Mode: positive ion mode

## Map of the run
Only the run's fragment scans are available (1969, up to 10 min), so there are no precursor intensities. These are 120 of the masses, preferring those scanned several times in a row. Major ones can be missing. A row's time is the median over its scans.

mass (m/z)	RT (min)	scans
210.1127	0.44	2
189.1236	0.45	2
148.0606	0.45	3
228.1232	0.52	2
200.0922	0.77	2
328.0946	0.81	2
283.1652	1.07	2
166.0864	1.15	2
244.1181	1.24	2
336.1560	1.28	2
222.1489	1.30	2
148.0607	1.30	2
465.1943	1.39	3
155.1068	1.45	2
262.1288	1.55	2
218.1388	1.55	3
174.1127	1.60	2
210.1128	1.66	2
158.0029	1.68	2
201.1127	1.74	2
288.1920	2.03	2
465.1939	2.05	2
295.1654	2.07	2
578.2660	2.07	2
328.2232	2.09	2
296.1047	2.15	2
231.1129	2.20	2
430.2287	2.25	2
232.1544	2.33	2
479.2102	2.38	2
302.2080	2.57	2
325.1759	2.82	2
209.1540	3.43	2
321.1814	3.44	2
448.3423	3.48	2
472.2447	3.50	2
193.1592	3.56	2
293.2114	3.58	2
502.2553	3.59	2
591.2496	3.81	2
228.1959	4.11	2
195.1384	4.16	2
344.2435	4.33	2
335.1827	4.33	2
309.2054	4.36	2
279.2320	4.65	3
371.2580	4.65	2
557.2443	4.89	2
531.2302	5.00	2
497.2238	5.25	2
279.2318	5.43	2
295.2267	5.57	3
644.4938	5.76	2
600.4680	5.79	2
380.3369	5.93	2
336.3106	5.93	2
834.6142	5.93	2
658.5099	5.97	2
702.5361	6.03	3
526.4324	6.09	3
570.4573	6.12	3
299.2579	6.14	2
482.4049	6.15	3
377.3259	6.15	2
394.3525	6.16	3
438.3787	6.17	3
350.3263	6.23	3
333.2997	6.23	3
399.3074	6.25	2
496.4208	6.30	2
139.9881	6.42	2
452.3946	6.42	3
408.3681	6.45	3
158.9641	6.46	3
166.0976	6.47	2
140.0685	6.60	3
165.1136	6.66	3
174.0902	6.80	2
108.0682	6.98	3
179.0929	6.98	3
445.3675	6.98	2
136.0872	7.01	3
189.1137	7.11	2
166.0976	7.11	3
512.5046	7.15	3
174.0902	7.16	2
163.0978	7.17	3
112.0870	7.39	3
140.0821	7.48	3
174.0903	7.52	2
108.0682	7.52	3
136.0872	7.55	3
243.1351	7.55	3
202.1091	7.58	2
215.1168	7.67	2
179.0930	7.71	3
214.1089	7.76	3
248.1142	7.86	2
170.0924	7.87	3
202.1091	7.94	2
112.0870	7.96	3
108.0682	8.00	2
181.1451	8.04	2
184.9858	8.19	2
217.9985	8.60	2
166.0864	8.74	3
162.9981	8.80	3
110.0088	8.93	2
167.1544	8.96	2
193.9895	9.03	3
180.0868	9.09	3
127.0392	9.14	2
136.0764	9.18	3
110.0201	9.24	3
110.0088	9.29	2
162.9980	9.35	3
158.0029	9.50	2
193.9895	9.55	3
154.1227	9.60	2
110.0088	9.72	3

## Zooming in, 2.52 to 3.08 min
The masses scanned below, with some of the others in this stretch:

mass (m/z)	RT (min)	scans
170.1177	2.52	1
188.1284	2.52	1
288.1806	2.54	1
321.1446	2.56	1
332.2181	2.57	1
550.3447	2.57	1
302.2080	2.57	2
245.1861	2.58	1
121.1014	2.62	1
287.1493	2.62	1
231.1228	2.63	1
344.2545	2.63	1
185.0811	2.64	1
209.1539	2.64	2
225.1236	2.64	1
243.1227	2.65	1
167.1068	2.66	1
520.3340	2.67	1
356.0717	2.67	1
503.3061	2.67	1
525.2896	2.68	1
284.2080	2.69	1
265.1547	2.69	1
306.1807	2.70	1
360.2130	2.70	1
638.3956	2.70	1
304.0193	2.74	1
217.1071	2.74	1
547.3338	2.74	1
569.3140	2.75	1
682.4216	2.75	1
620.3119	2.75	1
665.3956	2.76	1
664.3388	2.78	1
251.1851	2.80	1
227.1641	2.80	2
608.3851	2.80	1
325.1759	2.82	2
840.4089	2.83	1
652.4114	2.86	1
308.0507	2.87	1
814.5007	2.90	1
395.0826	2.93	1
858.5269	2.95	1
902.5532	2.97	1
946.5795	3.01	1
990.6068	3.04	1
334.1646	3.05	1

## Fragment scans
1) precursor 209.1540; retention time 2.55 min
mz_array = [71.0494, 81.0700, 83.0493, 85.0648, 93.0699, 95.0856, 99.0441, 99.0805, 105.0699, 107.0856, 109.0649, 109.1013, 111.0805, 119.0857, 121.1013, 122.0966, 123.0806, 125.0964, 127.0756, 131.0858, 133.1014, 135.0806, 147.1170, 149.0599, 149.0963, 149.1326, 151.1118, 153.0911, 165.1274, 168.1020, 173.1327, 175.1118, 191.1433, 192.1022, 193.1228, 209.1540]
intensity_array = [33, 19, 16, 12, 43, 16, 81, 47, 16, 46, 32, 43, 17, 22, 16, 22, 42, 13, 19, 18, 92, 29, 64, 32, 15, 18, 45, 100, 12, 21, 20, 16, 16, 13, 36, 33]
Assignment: Losses from the precursor: H2O to 191.1433, 2 H2O to 173.1327, C4H8 to 153.0911, C2H4O2 to 149.1326. Low-mass fragments fit 165.1274 C11H17O+, 151.1118 C10H15O+, 149.1326 C11H17+, 149.0963 C10H13O+, 147.1170 C11H15+, 135.0806 C9H11O+, 133.1014 C10H13+, 127.0756 C7H11O2+, 125.0964 C8H13O+, 123.0806 C8H11O+, 121.1013 C9H13+, 119.0857 C9H11+, 111.0805 C7H11O+, 109.1013 C8H13+, 109.0649 C7H9O+, 107.0856 C8H11+, 105.0699 C8H9+, 99.0805 C6H11O+, 99.0441 C5H7O2+, 95.0856 C7H11+, 93.0699 C7H9+, 85.0648 C5H9O+, 83.0493 C5H7O+, 81.0700 C6H9+, 71.0494 C4H7O+. No formula scored well. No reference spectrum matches.

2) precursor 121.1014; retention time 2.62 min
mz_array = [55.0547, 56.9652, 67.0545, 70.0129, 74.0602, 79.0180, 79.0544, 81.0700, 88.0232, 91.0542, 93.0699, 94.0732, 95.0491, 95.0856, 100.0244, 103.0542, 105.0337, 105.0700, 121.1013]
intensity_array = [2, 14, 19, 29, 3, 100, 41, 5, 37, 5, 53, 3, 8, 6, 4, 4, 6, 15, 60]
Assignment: Composition C9H13+; not identified further.

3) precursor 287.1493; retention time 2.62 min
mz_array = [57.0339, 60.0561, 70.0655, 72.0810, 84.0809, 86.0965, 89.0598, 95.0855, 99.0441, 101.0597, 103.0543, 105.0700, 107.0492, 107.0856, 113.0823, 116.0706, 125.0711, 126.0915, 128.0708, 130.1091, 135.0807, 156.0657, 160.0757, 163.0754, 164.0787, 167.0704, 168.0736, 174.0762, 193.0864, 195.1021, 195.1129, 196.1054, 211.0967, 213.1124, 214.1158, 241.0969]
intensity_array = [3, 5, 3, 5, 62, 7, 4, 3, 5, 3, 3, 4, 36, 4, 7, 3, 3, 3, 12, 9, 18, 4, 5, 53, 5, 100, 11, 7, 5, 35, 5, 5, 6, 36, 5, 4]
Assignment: Low-mass fragments fit 135.0807 C9H11O+, 128.0708 C6H10NO2+, 113.0823 C4H9N4+, 107.0492 C7H7O+, 86.0965 C5H12N+, 84.0809 C5H10N+, 72.0810 C4H10N+. Commonly read as 84.0809 (lysine or pipecolate immonium), though other structures fit. No formula scored well. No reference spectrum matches.

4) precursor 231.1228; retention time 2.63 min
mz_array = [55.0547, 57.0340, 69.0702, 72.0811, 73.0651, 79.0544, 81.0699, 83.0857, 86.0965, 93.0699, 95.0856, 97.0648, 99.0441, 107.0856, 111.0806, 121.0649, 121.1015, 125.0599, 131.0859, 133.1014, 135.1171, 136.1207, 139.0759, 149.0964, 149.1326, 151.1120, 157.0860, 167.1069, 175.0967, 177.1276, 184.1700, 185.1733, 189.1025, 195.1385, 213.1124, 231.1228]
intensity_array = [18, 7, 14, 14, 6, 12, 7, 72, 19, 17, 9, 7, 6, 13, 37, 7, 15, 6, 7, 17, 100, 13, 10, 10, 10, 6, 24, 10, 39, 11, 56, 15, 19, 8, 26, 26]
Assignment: Losses from the precursor: H2O to 213.1124, C6H10O5 to 69.0702. Low-mass fragments fit 157.0860 C8H13O3+, 151.1120 C10H15O+, 139.0759 C8H11O2+, 125.0599 C7H9O2+, 121.1015 C9H13+, 111.0806 C7H11O+, 107.0856 C8H11+, 99.0441 C5H7O2+, 97.0648 C6H9O+, 95.0856 C7H11+, 93.0699 C7H9+, 86.0965 C5H12N+, 83.0857 C6H11+, 81.0699 C6H9+, 79.0544 C6H7+, 73.0651 C4H9O+, 72.0811 C4H10N+, 69.0702 C5H9+, 57.0340 C3H5O+, 55.0547 C4H7+. Commonly read as 86.0965 (leucine or isoleucine immonium), though other structures fit. No formula scored well. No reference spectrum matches.

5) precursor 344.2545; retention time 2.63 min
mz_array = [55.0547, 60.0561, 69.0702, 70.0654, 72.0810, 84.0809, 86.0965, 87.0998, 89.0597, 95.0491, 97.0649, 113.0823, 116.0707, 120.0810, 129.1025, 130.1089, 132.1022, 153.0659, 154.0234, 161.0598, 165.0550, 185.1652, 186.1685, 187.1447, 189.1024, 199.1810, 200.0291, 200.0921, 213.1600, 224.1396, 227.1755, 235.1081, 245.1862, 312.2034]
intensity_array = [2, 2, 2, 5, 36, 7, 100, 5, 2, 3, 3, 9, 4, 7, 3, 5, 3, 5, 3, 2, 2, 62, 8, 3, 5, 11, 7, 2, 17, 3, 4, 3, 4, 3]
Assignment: Likely formula C17H33N3O4 ([M+H]+, ion C17H34N3O4+). Confidence 0.96. Class: Polypeptides.
Annotated peaks: 70.0654: C4H8N+; 72.0810: C4H10N+; 84.0809: C5H10N+; 86.0965: C5H12N+; 116.0707: C5H10NO2+; 120.0810: C8H10N+; 153.0659: C7H9N2O2+; 185.1652: C10H21N2O+; 189.1024: C11H13N2O+; 199.1810: C11H23N2O+; 213.1600: C11H21N2O2+; 227.1755: C12H23N2O2+; 245.1862: C12H25N2O3+ loss of C5H9NO
Structure candidates for C17H33N3O4 [M+H]+, most likely first: Val-Ile-Ile, CCC(C)C(NC(=O)C(NC(=O)C(N)C(C)C)C(C)CC)C(=O)O 0.06; Val-Ile-Leu, CCC(C)C(NC(=O)C(N)C(C)C)C(=O)NC(CC(C)C)C(=O)O 0.04; Val-Leu-Ile, CCC(C)C(NC(=O)C(CC(C)C)NC(=O)C(N)C(C)C)C(=O)O 0.03; none of these 0.87

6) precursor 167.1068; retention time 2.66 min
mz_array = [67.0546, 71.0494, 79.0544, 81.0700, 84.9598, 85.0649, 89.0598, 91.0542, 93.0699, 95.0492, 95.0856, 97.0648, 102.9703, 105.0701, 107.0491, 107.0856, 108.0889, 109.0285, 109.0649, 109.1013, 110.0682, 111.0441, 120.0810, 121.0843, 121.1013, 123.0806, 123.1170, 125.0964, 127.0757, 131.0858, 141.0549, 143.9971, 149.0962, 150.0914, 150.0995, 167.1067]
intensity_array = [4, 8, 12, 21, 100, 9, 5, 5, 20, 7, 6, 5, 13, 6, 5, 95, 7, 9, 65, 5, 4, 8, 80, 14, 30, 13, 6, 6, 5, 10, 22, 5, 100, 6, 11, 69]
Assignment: Losses from the precursor: H2O to 149.0962, 2 H2O to 131.0858, CH2O2 to 121.1013, C2H4O2 to 107.0856. Low-mass fragments fit 149.0962 C10H13O+, 127.0757 C7H11O2+, 125.0964 C8H13O+, 123.1170 C9H15+, 123.0806 C8H11O+, 121.1013 C9H13+, 120.0810 C8H10N+, 111.0441 C6H7O2+, 109.1013 C8H13+, 109.0649 C7H9O+, 109.0285 C6H5O2+, 107.0856 C8H11+, 105.0701 C8H9+, 97.0648 C6H9O+, 95.0856 C7H11+, 95.0492 C6H7O+, 93.0699 C7H9+, 91.0542 C7H7+, 85.0649 C5H9O+, 81.0700 C6H9+, 79.0544 C6H7+, 71.0494 C4H7O+. Commonly read as 120.0810 (phenylalanine immonium), though other structures fit. No formula scored well. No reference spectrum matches.

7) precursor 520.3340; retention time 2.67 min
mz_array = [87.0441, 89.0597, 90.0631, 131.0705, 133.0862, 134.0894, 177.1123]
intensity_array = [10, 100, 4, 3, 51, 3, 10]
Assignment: C22H46O12, seen as [M+NH4]+. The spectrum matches undecaethylene glycol, OCCOCCOCCOCCOCCOCCOCCOCCOCCOCCOCCO (MSI level 2). Class: Organooxygen compounds.
Annotated peaks: 87.0441: C4H7O2+; 89.0597: C4H9O2+ (piece *CCOCCO); 131.0705: C6H11O3+; 133.0862: C6H13O3+ (piece *CCOCCOCCO); 177.1123: C8H17O4+ (piece *CCOCCOCCOCCO)

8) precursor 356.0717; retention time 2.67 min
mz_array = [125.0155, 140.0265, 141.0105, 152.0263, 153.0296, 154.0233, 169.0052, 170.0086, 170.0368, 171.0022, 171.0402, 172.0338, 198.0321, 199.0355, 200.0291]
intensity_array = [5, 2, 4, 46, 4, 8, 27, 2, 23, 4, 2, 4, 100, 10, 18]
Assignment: Likely formula C16H18ClNO4S ([M+H]+, ion C16H19ClNO4S+). Confidence 0.72. Class: Carboxylic acids and derivatives.
Annotated peaks: 125.0155: C7H6Cl+; 152.0263: C8H7ClN+; 169.0052: C8H6ClO2+; 170.0368: C8H9ClNO+; 171.0022: C8H8ClS+; 198.0321: C9H9ClNO2+; 200.0291: C9H11ClNS+

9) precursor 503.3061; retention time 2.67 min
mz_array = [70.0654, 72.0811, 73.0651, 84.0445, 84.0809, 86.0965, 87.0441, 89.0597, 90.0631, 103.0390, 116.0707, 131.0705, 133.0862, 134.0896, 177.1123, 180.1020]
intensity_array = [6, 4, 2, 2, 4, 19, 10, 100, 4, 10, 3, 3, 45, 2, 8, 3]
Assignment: Elutes with scan 7, and together they fit one molecule, C22H46O12, as [M+NH4]+ there and [M+H]+ here. Without that clue: Low-mass fragments fit 133.0862 C6H13O3+, 103.0390 C4H7O3+, 89.0597 C4H9O2+, 87.0441 C4H7O2+, 86.0965 C5H12N+, 70.0654 C4H8N+. Commonly read as 133.0862 (polyethylene glycol unit), 89.0597 (polyethylene glycol unit), 86.0965 (leucine or isoleucine immonium), though other structures fit. No formula scored well. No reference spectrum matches.

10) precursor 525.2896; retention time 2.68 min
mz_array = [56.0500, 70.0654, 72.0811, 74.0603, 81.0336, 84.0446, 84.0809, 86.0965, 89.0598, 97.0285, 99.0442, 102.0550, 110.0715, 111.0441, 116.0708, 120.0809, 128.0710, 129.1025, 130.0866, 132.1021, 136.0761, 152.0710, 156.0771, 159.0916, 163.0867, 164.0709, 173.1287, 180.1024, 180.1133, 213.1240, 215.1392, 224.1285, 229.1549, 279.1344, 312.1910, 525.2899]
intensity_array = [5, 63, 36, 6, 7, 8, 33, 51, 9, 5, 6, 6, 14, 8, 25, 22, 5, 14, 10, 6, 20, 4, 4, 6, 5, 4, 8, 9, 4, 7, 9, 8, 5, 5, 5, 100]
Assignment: Elutes with scan 7, and the two masses fit one molecule, C22H46O12, as [M+NH4]+ there and [M+Na]+ here. Without that clue: Low-mass fragments fit 173.1287 C8H17N2O2+, 159.0916 C10H11N2+, 156.0771 C6H10N3O2+, 152.0710 C8H10NO2+, 136.0761 C8H10NO+, 132.1021 C6H14NO2+, 130.0866 C6H12NO2+, 129.1025 C6H13N2O+, 128.0710 C6H10NO2+, 120.0809 C8H10N+, 116.0708 C5H10NO2+, 111.0441 C6H7O2+, 110.0715 C5H8N3+, 102.0550 C4H8NO2+, 99.0442 C5H7O2+, 97.0285 C5H5O2+, 89.0598 C4H9O2+, 86.0965 C5H12N+, 84.0809 C5H10N+, 84.0446 C4H6NO+, 81.0336 C5H5O+, 74.0603 C3H8NO+, 72.0811 C4H10N+, 70.0654 C4H8N+, 56.0500 C3H6N+. Commonly read as 136.0761 (tyrosine immonium), 120.0809 (phenylalanine immonium), 110.0715 (histidine immonium), though other structures fit. Tentative formulas, best first: C29H41N4O3S+ 0.17; C23H42N4NaO8+ 0.12. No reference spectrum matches.

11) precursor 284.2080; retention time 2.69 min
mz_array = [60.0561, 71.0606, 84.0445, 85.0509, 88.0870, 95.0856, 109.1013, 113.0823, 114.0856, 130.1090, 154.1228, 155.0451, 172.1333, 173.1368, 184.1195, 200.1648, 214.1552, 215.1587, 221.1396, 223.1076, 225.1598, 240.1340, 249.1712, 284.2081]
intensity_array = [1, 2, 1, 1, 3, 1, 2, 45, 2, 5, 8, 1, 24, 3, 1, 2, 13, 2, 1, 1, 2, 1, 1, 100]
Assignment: Low-mass fragments fit 113.0823 C4H9N4+, 88.0870 C3H10N3+. Tentative formulas, best first: C13H26N5O2+ 0.31. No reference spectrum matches.

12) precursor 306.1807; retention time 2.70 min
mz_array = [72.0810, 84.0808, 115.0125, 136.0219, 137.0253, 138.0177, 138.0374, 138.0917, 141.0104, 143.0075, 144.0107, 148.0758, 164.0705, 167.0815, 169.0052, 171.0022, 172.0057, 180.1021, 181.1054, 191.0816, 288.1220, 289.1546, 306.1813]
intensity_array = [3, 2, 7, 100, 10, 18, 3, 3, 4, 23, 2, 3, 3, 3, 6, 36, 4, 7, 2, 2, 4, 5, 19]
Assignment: Tentative composition C16H24N3O3+. This ion alone may not settle the call. Some main peaks are unassigned, so the spectrum may be mixed.

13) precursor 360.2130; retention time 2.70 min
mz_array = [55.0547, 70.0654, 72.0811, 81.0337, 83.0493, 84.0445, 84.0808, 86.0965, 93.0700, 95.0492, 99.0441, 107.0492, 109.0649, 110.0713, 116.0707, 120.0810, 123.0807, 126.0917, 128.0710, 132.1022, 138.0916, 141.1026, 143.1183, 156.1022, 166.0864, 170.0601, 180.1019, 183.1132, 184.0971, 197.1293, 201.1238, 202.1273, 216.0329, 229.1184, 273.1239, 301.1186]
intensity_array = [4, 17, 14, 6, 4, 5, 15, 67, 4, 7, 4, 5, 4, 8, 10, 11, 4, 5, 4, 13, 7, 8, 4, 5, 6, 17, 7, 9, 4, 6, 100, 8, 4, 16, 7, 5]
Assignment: Tentatively Asp-Ile-Leu, CCC(C)C(NC(=O)C(N)CC(=O)O)C(=O)NC(CC(C)C)C(=O)O or a related isomer (C16H29N3O6, [M+H]+). Confidence 0.50. Class: Polypeptides.
Annotated peaks: 55.0547: C4H7+; 70.0654: C4H8N+; 72.0811: C4H10N+; 81.0337: C5H5O+; 83.0493: C5H7O+; 84.0445: C4H6NO+; 84.0808: C5H10N+; 86.0965: C5H12N+; 95.0492: C6H7O+; 99.0441: C5H7O2+; 107.0492: C7H7O+; 110.0713: C5H8N3+; 116.0707: C5H10NO2+; 120.0810: C8H10N+; 126.0917: C7H12NO+; 132.1022: C6H14NO2+; 138.0916: C8H12NO+; 141.1026: C7H13N2O+; 143.1183: C7H15N2O+; 156.1022: C8H14NO2+; 166.0864: C9H12NO2+; 170.0601: C11H8NO+; 180.1019: C10H14NO2+; 183.1132: C9H15N2O2+; 184.0971: C9H14NO3+; 197.1293: C10H17N2O2+; 201.1238: C9H17N2O3+; 229.1184: C10H17N2O4+

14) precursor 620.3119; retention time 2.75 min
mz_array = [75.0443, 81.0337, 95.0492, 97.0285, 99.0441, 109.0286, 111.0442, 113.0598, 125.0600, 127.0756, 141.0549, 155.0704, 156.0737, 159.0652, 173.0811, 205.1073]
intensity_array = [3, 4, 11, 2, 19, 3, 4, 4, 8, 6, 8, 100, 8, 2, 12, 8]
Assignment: Likely formula C25H46O16 ([M+NH4]+, ion C25H50NO16+). Confidence 0.91. Class: Organooxygen compounds.
Annotated peaks: 81.0337: C5H5O+; 95.0492: C6H7O+; 99.0441: C5H7O2+; 111.0442: C6H7O2+; 125.0600: C7H9O2+; 127.0756: C7H11O2+; 141.0549: C7H9O3+; 155.0704: C8H11O3+; 173.0811: C8H13O4+; 205.1073: C9H17O5+
Structure candidates for C25H46O16 [M+NH4]+, most likely first: COCC1OC(OC2C(COC)OC(OC)C(OC)C2OC)C(OC)C(OC)C1OC1OC(CO)C(O)C(O)C1O 0.04; COCC1OC(CO)C(OCC2OC(CO)C(COCC3OC(CO)C(COC)C(O)C3O)C(O)C2O)C(O)C1O 0.04; COCC1OC(O)C(OC)C(OC)C1OC1OC(COC)C(OC2OC(CO)C(O)C(OC)C2O)C(OC)C1OC (in silico) 0.03; none of these 0.89

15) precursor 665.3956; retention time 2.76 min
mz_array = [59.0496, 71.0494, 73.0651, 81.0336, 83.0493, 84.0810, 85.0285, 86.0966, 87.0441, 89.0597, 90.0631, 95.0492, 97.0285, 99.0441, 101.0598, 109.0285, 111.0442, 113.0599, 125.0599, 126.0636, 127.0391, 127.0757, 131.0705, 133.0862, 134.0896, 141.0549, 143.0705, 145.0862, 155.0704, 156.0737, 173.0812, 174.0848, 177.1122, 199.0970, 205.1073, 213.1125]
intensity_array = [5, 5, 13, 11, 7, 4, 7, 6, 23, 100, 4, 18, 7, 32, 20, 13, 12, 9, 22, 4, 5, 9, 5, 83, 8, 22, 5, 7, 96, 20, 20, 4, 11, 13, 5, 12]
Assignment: Tentative composition C29H61O16+. This ion alone may not settle the call. Confidence 0.84.
Annotated peaks: 59.0496: C3H7O+; 71.0494: C4H7O+; 73.0651: C4H9O+; 81.0336: C5H5O+; 83.0493: C5H7O+; 85.0285: C4H5O2+; 87.0441: C4H7O2+; 89.0597: C4H9O2+; 95.0492: C6H7O+; 97.0285: C5H5O2+; 99.0441: C5H7O2+; 101.0598: C5H9O2+; 109.0285: C6H5O2+; 111.0442: C6H7O2+; 113.0599: C6H9O2+; 125.0599: C7H9O2+; 127.0391: C6H7O3+; 127.0757: C7H11O2+; 131.0705: C6H11O3+; 133.0862: C6H13O3+; 141.0549: C7H9O3+; 143.0705: C7H11O3+; 145.0862: C7H13O3+; 155.0704: C8H11O3+; 173.0812: C8H13O4+; 177.1122: C8H17O4+; 199.0970: C10H15O4+; 205.1073: C9H17O5+; 213.1125: C11H17O4+

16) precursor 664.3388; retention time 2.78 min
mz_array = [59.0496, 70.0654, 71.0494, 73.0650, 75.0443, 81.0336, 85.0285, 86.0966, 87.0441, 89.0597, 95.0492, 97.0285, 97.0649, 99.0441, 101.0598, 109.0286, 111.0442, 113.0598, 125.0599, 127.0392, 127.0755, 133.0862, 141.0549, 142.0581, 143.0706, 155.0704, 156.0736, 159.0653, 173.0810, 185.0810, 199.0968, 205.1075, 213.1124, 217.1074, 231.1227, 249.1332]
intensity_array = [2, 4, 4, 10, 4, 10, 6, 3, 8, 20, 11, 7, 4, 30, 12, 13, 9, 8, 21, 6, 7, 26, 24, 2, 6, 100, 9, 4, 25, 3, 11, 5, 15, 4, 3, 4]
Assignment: Likely formula C27H50O17 ([M+NH4]+, ion C27H54NO17+). Confidence 0.89.
Annotated peaks: 73.0650: C4H9O+; 81.0336: C5H5O+; 85.0285: C4H5O2+; 87.0441: C4H7O2+; 89.0597: C4H9O2+; 95.0492: C6H7O+; 97.0285: C5H5O2+; 99.0441: C5H7O2+; 101.0598: C5H9O2+; 109.0286: C6H5O2+; 111.0442: C6H7O2+; 113.0598: C6H9O2+; 125.0599: C7H9O2+; 127.0392: C6H7O3+; 127.0755: C7H11O2+; 133.0862: C6H13O3+; 141.0549: C7H9O3+; 143.0706: C7H11O3+; 155.0704: C8H11O3+; 173.0810: C8H13O4+; 199.0968: C10H15O4+; 205.1075: C9H17O5+; 213.1124: C11H17O4+

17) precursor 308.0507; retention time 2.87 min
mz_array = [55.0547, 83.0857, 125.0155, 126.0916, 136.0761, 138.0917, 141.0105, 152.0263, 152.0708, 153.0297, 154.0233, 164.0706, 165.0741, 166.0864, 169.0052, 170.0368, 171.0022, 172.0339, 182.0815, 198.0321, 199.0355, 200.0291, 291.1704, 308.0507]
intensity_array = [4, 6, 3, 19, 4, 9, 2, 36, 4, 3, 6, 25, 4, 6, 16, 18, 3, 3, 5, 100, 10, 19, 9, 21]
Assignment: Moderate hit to Clopidogrel carboxylic acid, O=C(O)C(c1ccccc1Cl)N1CCc2sccc2C1; C15H14ClNO2S as [M+H]+. The formula is firmer than the structure. Belongs to Organic acids and derivatives / Carboxylic acids and derivatives.
Annotated peaks: 125.0155: C7H6Cl+; 141.0105: C7H6ClO+; 152.0263: C8H7ClN+; 169.0052: C8H6ClO2+; 170.0368: C8H9ClNO+; 198.0321: C9H9ClNO2+; 308.0507: C15H15ClNO2S+ (precursor)

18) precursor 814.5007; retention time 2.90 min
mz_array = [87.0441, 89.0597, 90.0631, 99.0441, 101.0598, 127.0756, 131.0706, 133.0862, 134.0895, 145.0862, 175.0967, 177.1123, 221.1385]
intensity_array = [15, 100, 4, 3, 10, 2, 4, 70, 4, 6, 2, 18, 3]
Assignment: Likely formula C35H72O19 ([M+NH4]+, ion C35H76NO19+). Confidence 0.90.
Annotated peaks: 87.0441: C4H7O2+; 89.0597: C4H9O2+; 101.0598: C5H9O2+; 133.0862: C6H13O3+; 145.0862: C7H13O3+; 177.1123: C8H17O4+
Structure candidates for C35H72O19 [M+NH4]+, most likely first: OCCOCCOCCOCCOCCOCCOCCOCCOCCOCCOCCOCCOCCOCCOCCOCCOCC(O)CO (in silico) 0.08; OCCOCCOCCOCCOCC(COCCOCCOCCO)(COCCOCCOCCOCCO)COCCOCCOCCOCCO 0.05; none of these 0.87

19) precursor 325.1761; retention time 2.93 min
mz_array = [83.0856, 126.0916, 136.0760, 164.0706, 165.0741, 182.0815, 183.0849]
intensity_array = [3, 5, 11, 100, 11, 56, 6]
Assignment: Tentative composition C16H25N2O5+. This ion alone may not settle the call. Confidence 0.72.
Annotated peaks: 126.0916: C7H12NO+; 136.0760: C8H10NO+; 164.0706: C9H10NO2+; 182.0815: C9H12NO3+

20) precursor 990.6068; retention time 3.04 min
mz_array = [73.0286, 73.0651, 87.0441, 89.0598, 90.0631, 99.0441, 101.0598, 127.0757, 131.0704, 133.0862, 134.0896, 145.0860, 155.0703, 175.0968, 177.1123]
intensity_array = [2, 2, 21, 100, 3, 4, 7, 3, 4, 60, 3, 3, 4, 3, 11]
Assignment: Low-mass fragments fit 133.0862 C6H13O3+, 101.0598 C5H9O2+, 89.0598 C4H9O2+, 87.0441 C4H7O2+. Commonly read as 133.0862 (polyethylene glycol unit), 89.0598 (polyethylene glycol unit), though other structures fit. No formula scored well. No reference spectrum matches.

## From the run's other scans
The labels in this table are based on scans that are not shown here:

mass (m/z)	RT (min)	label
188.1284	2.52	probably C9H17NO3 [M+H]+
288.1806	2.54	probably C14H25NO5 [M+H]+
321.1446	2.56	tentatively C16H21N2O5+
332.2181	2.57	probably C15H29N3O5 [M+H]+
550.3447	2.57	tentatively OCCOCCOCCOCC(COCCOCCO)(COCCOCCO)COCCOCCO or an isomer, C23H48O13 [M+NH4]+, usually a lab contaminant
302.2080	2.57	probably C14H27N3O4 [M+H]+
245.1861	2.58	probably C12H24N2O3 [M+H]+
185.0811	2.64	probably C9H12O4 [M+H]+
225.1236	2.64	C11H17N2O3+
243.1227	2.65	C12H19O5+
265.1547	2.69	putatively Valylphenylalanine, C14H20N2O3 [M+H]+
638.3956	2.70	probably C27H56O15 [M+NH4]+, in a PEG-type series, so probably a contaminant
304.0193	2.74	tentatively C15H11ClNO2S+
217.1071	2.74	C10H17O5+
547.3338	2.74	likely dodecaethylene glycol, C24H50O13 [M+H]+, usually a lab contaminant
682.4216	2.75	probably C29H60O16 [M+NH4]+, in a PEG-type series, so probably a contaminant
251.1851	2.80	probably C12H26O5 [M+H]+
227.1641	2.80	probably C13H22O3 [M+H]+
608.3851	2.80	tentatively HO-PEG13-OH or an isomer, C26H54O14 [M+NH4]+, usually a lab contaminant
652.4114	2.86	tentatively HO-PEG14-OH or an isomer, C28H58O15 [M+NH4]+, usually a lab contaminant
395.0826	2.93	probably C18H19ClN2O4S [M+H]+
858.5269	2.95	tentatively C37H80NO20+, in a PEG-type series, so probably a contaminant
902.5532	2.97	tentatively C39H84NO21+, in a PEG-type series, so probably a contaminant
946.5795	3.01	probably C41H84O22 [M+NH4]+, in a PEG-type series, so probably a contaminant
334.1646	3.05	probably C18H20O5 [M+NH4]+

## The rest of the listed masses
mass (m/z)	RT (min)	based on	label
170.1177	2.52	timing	probably [M+H-H2O]+ of the molecule that gives 188.1284 (C9H17NO3)
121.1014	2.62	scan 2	probably C9H13+
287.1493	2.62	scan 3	unassigned
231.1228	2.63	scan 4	unassigned
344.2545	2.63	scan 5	probably C17H33N3O4 [M+H]+
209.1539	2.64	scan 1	unassigned
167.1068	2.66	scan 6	unassigned
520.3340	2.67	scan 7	putatively undecaethylene glycol, C22H46O12 [M+NH4]+, usually a lab contaminant
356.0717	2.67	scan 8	probably C16H18ClNO4S [M+H]+
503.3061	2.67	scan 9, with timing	probably [M+H]+ of the molecule that gives 520.3340 (putatively undecaethylene glycol), usually a lab contaminant
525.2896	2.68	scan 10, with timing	probably [M+Na]+ of the molecule that gives 520.3340 (putatively undecaethylene glycol), usually a lab contaminant
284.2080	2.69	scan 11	unassigned
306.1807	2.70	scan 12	tentatively C16H24N3O3+ (the spectrum may be mixed)
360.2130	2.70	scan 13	tentatively Asp-Ile-Leu or an isomer, C16H29N3O6 [M+H]+
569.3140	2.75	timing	probably [M+Na]+ of the molecule that gives 547.3338 (likely dodecaethylene glycol), usually a lab contaminant
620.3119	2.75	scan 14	probably C25H46O16 [M+NH4]+
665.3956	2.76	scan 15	tentatively C29H61O16+
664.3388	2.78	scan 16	probably C27H50O17 [M+NH4]+
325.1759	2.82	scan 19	tentatively C16H25N2O5+
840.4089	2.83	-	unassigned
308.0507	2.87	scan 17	tentatively Clopidogrel carboxylic acid or an isomer, C15H14ClNO2S [M+H]+
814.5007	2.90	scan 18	probably C35H72O19 [M+NH4]+, in a PEG-type series, so probably a contaminant
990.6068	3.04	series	probably an ethoxylated polymer, one of a series 44.026 Da apart in neutral mass

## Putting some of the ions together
- At 2.52 min, 2 masses probably come from one molecule, C9H17NO3: 188.1284 [M+H]+ and 170.1177 [M+H-H2O]+.
- At 2.67 min, 3 masses probably come from one molecule, putatively undecaethylene glycol (C22H46O12), usually a lab contaminant: 520.3340 [M+NH4]+, 503.3061 [M+H]+ and 525.2896 [M+Na]+.
- At 2.74 min, 2 masses probably come from one molecule, likely dodecaethylene glycol (C24H50O13), usually a lab contaminant: 547.3338 [M+H]+ and 569.3140 [M+Na]+.